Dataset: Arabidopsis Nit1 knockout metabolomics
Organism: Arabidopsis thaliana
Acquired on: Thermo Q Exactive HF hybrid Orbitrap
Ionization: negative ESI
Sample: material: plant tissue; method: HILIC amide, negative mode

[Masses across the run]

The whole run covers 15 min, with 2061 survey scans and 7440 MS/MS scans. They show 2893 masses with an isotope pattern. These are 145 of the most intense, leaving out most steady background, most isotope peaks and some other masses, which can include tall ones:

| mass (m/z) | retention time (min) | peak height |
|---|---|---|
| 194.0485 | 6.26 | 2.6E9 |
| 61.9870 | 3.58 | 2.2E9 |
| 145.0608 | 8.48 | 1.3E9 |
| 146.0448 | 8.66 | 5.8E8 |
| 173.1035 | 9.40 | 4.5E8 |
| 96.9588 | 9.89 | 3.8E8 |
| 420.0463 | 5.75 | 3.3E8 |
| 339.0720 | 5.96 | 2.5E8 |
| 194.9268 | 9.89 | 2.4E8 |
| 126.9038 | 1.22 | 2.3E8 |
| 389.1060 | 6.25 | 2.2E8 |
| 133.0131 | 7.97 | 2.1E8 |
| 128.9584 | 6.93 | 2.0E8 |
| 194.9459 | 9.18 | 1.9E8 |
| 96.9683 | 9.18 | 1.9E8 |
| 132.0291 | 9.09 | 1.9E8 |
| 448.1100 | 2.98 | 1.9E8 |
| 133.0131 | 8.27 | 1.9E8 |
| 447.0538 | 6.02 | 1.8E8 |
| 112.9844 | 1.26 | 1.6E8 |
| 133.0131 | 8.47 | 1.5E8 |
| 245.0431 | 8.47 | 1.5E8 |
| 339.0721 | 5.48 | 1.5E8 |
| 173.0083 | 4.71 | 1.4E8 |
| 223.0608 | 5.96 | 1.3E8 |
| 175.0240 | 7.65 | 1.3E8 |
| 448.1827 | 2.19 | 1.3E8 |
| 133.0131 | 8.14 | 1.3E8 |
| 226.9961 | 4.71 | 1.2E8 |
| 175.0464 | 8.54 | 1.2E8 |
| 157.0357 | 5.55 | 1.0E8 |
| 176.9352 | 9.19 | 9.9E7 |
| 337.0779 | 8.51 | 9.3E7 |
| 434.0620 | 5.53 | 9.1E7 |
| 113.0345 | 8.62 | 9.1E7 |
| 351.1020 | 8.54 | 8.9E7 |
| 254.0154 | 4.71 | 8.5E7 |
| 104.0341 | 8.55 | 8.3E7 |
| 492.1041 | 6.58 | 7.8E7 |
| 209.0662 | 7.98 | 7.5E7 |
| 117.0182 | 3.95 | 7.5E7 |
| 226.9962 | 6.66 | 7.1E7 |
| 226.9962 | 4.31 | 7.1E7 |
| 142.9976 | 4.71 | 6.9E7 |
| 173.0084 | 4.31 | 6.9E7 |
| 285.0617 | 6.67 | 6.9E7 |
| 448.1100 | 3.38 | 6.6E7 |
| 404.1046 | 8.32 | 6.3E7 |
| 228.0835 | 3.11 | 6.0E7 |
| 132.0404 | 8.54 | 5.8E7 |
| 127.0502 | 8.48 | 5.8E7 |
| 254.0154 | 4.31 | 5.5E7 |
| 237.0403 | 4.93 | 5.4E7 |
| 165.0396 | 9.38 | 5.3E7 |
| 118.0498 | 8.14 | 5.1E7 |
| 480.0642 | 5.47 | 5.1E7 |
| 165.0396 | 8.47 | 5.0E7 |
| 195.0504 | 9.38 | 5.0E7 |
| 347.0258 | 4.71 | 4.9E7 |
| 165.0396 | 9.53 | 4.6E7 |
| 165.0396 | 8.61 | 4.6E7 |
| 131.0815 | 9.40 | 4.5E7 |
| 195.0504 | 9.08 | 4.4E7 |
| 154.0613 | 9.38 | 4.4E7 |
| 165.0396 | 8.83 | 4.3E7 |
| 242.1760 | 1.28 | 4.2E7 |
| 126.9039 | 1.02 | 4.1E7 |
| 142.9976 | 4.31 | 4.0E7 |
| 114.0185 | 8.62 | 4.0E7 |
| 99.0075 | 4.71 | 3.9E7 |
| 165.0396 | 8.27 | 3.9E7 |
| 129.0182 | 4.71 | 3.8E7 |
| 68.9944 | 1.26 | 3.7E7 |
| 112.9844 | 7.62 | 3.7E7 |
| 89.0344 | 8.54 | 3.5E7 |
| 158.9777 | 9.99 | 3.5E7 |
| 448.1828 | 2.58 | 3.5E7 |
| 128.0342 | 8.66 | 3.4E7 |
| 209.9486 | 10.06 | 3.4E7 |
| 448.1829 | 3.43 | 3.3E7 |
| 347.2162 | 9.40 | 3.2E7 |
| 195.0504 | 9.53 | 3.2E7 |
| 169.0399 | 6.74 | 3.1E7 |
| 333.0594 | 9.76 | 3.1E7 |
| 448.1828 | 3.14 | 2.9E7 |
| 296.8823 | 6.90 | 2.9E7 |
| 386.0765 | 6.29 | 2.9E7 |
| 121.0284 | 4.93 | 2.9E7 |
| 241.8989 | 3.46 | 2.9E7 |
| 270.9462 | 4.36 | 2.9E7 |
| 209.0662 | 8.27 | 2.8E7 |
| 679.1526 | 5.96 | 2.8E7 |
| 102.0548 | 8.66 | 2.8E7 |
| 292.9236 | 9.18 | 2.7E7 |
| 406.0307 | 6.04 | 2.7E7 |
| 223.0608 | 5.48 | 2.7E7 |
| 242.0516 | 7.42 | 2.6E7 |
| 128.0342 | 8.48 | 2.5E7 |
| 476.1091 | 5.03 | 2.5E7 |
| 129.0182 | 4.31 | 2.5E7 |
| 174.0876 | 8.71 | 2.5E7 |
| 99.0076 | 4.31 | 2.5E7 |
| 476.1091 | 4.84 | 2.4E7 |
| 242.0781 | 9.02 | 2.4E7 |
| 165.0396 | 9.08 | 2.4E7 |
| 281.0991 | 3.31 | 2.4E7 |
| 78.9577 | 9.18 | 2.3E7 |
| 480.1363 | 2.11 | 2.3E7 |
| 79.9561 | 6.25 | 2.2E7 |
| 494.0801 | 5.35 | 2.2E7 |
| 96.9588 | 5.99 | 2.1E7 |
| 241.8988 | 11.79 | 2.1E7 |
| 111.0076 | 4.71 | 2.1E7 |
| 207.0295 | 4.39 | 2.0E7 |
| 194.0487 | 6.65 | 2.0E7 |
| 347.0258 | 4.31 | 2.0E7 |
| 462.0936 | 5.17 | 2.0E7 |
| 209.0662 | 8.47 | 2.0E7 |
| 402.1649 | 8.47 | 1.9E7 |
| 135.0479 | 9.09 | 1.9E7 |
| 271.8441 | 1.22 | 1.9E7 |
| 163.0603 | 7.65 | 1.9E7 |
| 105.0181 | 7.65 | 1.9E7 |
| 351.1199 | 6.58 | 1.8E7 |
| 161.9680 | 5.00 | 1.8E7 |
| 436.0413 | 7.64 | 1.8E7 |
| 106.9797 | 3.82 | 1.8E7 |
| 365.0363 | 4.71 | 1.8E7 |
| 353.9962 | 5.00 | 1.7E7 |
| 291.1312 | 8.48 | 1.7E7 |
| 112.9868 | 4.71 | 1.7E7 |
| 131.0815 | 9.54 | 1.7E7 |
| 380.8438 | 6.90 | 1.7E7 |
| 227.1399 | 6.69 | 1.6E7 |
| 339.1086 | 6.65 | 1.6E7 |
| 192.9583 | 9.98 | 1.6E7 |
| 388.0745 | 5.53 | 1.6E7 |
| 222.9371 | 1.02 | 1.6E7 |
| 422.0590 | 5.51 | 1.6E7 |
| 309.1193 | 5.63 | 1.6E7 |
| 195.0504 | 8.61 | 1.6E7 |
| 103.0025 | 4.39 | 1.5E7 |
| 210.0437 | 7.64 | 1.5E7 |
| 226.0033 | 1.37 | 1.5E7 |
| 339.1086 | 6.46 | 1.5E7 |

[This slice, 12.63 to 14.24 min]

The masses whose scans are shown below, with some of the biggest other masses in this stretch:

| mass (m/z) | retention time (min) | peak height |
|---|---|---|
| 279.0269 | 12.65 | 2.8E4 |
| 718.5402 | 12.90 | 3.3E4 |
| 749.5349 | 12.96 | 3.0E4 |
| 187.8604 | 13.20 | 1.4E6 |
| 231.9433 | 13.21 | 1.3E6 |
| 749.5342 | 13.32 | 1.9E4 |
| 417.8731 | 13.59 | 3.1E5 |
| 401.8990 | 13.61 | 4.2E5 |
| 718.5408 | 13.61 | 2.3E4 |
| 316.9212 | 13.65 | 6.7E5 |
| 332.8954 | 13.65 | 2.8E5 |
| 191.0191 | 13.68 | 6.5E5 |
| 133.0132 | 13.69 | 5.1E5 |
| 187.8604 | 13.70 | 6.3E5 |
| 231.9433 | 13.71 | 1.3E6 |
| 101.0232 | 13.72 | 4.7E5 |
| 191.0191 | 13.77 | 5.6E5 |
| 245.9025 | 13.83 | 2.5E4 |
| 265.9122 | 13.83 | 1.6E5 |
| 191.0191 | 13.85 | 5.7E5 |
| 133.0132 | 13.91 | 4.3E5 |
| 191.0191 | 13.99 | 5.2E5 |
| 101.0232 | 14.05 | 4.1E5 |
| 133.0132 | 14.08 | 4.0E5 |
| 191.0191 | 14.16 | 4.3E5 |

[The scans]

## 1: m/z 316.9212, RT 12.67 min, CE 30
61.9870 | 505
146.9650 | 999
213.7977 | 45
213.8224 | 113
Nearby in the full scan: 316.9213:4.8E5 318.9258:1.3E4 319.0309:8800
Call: Likely salt cluster ion: N4O12Na3-.

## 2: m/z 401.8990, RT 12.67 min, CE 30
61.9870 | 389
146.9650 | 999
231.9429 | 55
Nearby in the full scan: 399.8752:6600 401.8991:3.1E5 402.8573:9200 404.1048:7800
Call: Likely salt cluster ion: N5O15Na4-.

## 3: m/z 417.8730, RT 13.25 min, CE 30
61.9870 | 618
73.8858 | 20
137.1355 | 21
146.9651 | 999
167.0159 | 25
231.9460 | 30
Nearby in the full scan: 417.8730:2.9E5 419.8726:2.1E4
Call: Likely salt cluster ion: N5O15Na3K-.

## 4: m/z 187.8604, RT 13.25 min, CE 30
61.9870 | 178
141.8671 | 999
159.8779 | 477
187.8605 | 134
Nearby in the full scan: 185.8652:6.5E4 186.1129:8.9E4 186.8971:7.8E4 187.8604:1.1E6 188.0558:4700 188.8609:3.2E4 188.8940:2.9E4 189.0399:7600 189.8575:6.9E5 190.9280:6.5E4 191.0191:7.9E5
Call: Reads as inorganic or metal-containing ion.

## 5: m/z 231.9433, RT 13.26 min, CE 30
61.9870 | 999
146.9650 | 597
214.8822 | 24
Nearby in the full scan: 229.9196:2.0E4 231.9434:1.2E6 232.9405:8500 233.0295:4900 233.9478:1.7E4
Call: Likely salt cluster ion: N3O9Na2-.

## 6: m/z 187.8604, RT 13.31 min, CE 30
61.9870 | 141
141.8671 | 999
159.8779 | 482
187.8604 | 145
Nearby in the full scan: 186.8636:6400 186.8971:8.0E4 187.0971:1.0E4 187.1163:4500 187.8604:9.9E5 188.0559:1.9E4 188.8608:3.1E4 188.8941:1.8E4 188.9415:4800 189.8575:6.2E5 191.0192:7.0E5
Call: Reads as inorganic or metal-containing ion.

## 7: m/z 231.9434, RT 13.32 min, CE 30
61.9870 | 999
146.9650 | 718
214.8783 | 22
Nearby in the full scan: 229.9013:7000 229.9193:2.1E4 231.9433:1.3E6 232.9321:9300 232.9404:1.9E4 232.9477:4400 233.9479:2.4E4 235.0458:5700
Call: Likely salt cluster ion: N3O9Na2-.

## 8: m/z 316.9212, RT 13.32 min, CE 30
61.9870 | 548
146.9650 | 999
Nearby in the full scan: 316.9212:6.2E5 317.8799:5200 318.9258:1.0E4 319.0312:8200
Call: Likely salt cluster ion: N4O12Na3-. A better scan would help confirm this.

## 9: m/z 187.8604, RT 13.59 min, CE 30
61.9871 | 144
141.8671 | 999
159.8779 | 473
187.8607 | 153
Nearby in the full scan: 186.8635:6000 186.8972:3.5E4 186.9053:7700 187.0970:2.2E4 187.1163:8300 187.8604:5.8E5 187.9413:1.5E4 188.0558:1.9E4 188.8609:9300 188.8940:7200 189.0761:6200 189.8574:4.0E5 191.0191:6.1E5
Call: Reads as inorganic or metal-containing ion.

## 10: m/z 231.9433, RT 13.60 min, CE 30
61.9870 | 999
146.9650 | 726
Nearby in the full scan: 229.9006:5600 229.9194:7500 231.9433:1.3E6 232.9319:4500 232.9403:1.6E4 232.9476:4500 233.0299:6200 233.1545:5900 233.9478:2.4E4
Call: Likely salt cluster ion: N3O9Na2-.

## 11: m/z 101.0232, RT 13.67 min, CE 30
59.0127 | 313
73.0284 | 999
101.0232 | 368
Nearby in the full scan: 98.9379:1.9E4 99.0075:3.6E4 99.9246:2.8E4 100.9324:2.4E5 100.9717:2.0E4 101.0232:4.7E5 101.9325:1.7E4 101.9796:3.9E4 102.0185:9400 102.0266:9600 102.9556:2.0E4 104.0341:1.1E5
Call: Composition C4H5O3-; not identified further.
Peaks: 101.0232 = precursor; 73.0284 = C3H5O2- loss of CO; 59.0127 = C2H3O2- loss of C2H2O

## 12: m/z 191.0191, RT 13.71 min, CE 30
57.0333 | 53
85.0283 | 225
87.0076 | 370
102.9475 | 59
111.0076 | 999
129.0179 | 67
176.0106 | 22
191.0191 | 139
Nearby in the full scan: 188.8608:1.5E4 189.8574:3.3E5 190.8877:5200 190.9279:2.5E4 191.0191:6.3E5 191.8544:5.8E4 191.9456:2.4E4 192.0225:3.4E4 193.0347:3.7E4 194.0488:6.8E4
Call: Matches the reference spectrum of Citric acid. Formula C6H8O7, ion [M-H]-, structure O=C(O)CC(O)(CC(=O)O)C(=O)O.
Peaks: 191.0191 = precursor; 129.0179 = C5H5O4- loss of CH2O3; 111.0076 = C5H3O3- loss of CH4O4; 87.0076 = C3H3O3-; 85.0283 = C4H5O2-; 57.0333 = C3H5O-

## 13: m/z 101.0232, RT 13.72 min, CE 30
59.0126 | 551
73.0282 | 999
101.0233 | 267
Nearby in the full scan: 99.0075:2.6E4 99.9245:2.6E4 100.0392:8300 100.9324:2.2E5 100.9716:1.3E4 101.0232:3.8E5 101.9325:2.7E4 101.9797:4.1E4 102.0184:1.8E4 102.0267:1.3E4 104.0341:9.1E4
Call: Composition C4H5O3-; not identified further.
Peaks: 101.0233 = precursor; 73.0282 = C3H5O2- loss of CO; 59.0126 = C2H3O2- loss of C2H2O

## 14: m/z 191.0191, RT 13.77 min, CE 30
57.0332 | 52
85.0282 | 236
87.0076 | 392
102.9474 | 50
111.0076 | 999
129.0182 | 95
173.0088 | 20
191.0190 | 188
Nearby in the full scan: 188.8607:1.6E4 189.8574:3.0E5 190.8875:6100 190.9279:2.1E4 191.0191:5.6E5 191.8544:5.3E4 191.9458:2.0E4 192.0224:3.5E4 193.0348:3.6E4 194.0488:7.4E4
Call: Putatively Citric acid (C6H8O7, [M-H]-): O=C(O)CC(O)(CC(=O)O)C(=O)O Regioisomers cannot be ruled out by MS2.
Peaks: 191.0190 = precursor; 129.0182 = C5H5O4- loss of CH2O3; 111.0076 = C5H3O3- loss of CH4O4; 87.0076 = C3H3O3-; 85.0282 = C4H5O2-; 57.0332 = C3H5O-

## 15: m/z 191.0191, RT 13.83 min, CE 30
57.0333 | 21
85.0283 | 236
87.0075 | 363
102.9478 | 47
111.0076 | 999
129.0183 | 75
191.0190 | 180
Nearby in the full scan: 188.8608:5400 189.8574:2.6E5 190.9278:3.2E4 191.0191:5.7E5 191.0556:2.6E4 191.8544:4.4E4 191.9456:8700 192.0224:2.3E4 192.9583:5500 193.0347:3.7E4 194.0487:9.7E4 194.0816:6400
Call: Level 2: Citric acid | C6H8O7 | [M-H]- | O=C(O)CC(O)(CC(=O)O)C(=O)O Stereochemistry is not determined.
Peaks: 191.0190 = precursor; 129.0183 = C5H5O4- loss of CH2O3; 111.0076 = C5H3O3- loss of CH4O4; 87.0075 = C3H3O3-; 85.0283 = C4H5O2-; 57.0333 = C3H5O-

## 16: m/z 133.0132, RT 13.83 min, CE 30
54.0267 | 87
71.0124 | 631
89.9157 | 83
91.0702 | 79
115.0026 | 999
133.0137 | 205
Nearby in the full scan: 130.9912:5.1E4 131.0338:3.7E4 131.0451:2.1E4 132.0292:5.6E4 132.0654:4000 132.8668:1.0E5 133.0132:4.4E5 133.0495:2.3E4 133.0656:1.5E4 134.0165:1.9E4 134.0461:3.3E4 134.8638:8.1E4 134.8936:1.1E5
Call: Composition C4H5O5-; not identified further.
Peaks: 133.0137 = precursor; 115.0026 = C4H3O4- loss of H2O; 71.0124 = C3H3O2- loss of CH2O3

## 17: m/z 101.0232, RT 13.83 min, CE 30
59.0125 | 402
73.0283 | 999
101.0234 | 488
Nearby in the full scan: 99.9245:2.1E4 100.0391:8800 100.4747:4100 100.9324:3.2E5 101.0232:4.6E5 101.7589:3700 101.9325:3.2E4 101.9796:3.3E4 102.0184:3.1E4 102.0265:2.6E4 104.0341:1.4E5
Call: Composition C4H5O3-; not identified further.
Peaks: 101.0234 = precursor; 73.0283 = C3H5O2- loss of CO; 59.0125 = C2H3O2- loss of C2H2O

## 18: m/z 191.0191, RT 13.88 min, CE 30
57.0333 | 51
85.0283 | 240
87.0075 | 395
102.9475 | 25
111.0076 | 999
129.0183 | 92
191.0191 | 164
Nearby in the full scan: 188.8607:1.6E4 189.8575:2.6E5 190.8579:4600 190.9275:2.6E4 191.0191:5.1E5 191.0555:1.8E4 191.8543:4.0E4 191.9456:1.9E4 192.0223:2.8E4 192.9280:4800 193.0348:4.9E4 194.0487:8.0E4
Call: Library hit: Citric acid; C6H8O7; [M-H]-; O=C(O)CC(O)(CC(=O)O)C(=O)O.
Peaks: 191.0191 = precursor; 129.0183 = C5H5O4- loss of CH2O3; 111.0076 = C5H3O3- loss of CH4O4; 87.0075 = C3H3O3-; 85.0283 = C4H5O2-; 57.0333 = C3H5O-

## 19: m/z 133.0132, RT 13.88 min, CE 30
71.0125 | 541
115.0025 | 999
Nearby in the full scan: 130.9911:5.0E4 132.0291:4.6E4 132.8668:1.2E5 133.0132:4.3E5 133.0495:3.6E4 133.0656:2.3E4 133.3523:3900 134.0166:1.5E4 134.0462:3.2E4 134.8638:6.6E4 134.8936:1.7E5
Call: Composition C4H5O5-; not identified further.
Peaks: 115.0025 = C4H3O4- loss of H2O; 71.0125 = C3H3O2- loss of CH2O3

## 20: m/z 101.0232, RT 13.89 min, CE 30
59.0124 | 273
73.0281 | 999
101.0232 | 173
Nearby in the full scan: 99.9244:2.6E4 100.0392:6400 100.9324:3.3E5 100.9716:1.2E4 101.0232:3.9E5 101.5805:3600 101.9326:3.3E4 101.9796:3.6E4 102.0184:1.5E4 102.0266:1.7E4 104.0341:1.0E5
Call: Composition C4H5O3-; not identified further.
Peaks: 101.0232 = precursor; 73.0281 = C3H5O2- loss of CO; 59.0124 = C2H3O2- loss of C2H2O

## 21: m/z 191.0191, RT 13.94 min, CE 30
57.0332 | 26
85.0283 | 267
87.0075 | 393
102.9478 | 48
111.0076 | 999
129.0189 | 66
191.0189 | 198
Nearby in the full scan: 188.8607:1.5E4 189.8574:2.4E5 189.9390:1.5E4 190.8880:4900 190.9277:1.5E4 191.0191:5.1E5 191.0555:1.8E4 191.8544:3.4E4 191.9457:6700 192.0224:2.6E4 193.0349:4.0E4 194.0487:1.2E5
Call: Citric acid, C6H8O7, [M-H]-, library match (level 2). SMILES O=C(O)CC(O)(CC(=O)O)C(=O)O A positional isomer or stereoisomer could give the same spectrum.
Peaks: 191.0189 = precursor; 129.0189 = C5H5O4- loss of CH2O3; 111.0076 = C5H3O3- loss of CH4O4; 87.0075 = C3H3O3-; 85.0283 = C4H5O2-; 57.0332 = C3H5O-

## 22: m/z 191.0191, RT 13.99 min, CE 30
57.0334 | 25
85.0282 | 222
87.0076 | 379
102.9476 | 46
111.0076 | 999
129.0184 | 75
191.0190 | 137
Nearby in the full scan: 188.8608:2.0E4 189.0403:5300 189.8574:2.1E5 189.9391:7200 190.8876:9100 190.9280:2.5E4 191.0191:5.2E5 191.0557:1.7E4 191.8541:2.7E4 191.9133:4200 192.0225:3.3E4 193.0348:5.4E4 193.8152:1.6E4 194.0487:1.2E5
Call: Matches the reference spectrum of Citric acid. Formula C6H8O7, ion [M-H]-, structure O=C(O)CC(O)(CC(=O)O)C(=O)O.
Peaks: 191.0190 = precursor; 129.0184 = C5H5O4- loss of CH2O3; 111.0076 = C5H3O3- loss of CH4O4; 87.0076 = C3H3O3-; 85.0282 = C4H5O2-; 57.0334 = C3H5O-

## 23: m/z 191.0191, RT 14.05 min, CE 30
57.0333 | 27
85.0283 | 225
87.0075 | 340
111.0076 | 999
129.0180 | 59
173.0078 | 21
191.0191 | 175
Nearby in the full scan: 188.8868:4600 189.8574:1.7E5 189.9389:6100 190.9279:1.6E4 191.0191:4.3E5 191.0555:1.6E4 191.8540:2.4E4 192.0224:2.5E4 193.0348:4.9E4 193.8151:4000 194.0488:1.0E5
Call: Level 2: Citric acid | C6H8O7 | [M-H]- | O=C(O)CC(O)(CC(=O)O)C(=O)O No standard was run, so an isomer is possible.
Peaks: 191.0191 = precursor; 173.0078 = C6H5O6- loss of H2O; 129.0180 = C5H5O4- loss of CH2O3; 111.0076 = C5H3O3- loss of CH4O4; 87.0075 = C3H3O3-; 85.0283 = C4H5O2-; 57.0333 = C3H5O-

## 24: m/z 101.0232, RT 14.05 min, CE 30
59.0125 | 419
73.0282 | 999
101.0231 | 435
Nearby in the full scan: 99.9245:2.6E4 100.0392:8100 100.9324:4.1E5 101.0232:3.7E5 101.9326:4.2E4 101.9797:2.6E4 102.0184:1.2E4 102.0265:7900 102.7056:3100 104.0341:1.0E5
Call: Composition C4H5O3-; not identified further.
Peaks: 101.0231 = precursor; 73.0282 = C3H5O2- loss of CO; 59.0125 = C2H3O2- loss of C2H2O

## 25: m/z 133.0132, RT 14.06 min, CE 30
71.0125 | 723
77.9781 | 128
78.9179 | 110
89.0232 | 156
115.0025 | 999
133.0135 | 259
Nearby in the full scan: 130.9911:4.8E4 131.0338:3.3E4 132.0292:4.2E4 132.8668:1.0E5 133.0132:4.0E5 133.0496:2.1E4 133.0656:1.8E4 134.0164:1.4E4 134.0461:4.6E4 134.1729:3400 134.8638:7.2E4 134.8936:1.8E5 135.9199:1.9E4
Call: Composition C4H5O5-; not identified further.
Peaks: 133.0135 = precursor; 115.0025 = C4H3O4- loss of H2O; 89.0232 = C3H5O3- loss of CO2; 71.0125 = C3H3O2- loss of CH2O3

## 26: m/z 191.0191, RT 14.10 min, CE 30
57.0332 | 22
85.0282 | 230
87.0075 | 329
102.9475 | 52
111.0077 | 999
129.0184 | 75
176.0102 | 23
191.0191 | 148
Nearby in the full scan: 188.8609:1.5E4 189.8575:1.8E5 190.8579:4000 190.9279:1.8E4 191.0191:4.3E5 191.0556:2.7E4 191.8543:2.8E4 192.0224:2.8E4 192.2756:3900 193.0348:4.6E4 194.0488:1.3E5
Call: C6H8O7, seen as [M-H]-. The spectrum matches Citric acid, O=C(O)CC(O)(CC(=O)O)C(=O)O (MSI level 2).
Peaks: 191.0191 = precursor; 129.0184 = C5H5O4- loss of CH2O3; 111.0077 = C5H3O3- loss of CH4O4; 87.0075 = C3H3O3-; 85.0282 = C4H5O2-; 57.0332 = C3H5O-

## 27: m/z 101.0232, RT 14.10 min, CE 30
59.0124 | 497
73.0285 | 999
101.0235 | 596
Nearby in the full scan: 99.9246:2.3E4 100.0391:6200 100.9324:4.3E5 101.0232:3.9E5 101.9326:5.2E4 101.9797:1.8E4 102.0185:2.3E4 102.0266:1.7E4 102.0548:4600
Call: Composition C4H5O3-; not identified further.
Peaks: 101.0235 = precursor; 73.0285 = C3H5O2- loss of CO; 59.0124 = C2H3O2- loss of C2H2O

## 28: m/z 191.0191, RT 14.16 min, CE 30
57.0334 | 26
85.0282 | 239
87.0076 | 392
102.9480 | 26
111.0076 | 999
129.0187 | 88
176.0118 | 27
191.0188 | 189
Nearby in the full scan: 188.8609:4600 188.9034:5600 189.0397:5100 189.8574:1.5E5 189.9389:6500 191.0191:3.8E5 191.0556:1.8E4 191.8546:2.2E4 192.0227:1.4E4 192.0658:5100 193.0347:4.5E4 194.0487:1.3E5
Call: Citric acid, C6H8O7, [M-H]-, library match (level 2). SMILES O=C(O)C(O)(CC(=O)O)CC(=O)O Isomers are not excluded.
Peaks: 191.0188 = precursor; 129.0187 = C5H5O4- loss of CH2O3; 111.0076 = C5H3O3- loss of CH4O4; 87.0076 = C3H3O3-; 85.0282 = C4H5O2-; 57.0334 = C3H5O-

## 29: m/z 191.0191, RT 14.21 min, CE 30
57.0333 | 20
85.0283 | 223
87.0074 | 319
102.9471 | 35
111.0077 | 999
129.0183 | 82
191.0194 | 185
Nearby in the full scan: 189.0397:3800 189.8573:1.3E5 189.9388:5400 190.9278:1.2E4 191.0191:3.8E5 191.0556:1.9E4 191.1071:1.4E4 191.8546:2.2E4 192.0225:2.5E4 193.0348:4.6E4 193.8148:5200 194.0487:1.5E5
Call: [M-H]- of Citric acid (C6H8O7); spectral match. O=C(O)CC(O)(CC(=O)O)C(=O)O.
Peaks: 191.0194 = precursor; 129.0183 = C5H5O4- loss of CH2O3; 111.0077 = C5H3O3- loss of CH4O4; 87.0074 = C3H3O3-; 85.0283 = C4H5O2-; 57.0333 = C3H5O-

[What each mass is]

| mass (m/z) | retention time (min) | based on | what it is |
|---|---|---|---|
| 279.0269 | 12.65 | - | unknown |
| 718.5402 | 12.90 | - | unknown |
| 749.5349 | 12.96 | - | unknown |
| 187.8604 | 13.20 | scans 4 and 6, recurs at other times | probably an inorganic or metal-containing ion (perhaps background, or a peak's tail) |
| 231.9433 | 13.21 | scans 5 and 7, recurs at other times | probably a salt cluster ion (perhaps background, or a peak's tail) |
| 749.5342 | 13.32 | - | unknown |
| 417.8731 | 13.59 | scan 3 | probably a salt cluster ion |
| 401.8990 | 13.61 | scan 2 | probably a salt cluster ion |
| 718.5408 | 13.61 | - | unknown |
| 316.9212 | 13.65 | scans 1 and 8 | probably a salt cluster ion |
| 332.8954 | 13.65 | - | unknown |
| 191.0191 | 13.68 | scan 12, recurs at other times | putatively Citric acid, C6H8O7 [M-H]- (perhaps background, or a peak's tail) |
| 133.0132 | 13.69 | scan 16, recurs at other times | C4H5O5- (perhaps background, or a peak's tail) |
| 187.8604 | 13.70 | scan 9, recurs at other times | probably an inorganic or metal-containing ion (perhaps background, or a peak's tail) |
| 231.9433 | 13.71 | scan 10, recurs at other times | probably a salt cluster ion (perhaps background, or a peak's tail) |
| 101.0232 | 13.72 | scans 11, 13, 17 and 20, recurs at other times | C4H5O3- (perhaps background, or a peak's tail) |
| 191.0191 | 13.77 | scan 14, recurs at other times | putatively Citric acid, C6H8O7 [M-H]- (perhaps background, or a peak's tail) |
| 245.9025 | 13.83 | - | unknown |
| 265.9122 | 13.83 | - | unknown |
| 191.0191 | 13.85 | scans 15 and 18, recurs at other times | putatively Citric acid, C6H8O7 [M-H]- (perhaps background, or a peak's tail) |
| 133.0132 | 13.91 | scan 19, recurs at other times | C4H5O5- (perhaps background, or a peak's tail) |
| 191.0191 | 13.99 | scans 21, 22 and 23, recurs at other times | putatively Citric acid, C6H8O7 [M-H]- (perhaps background, or a peak's tail) |
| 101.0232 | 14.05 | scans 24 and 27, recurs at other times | C4H5O3- (perhaps background, or a peak's tail) |
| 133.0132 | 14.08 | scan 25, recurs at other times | C4H5O5- (perhaps background, or a peak's tail) |
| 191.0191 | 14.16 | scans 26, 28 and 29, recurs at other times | putatively Citric acid, C6H8O7 [M-H]- (perhaps background, or a peak's tail) |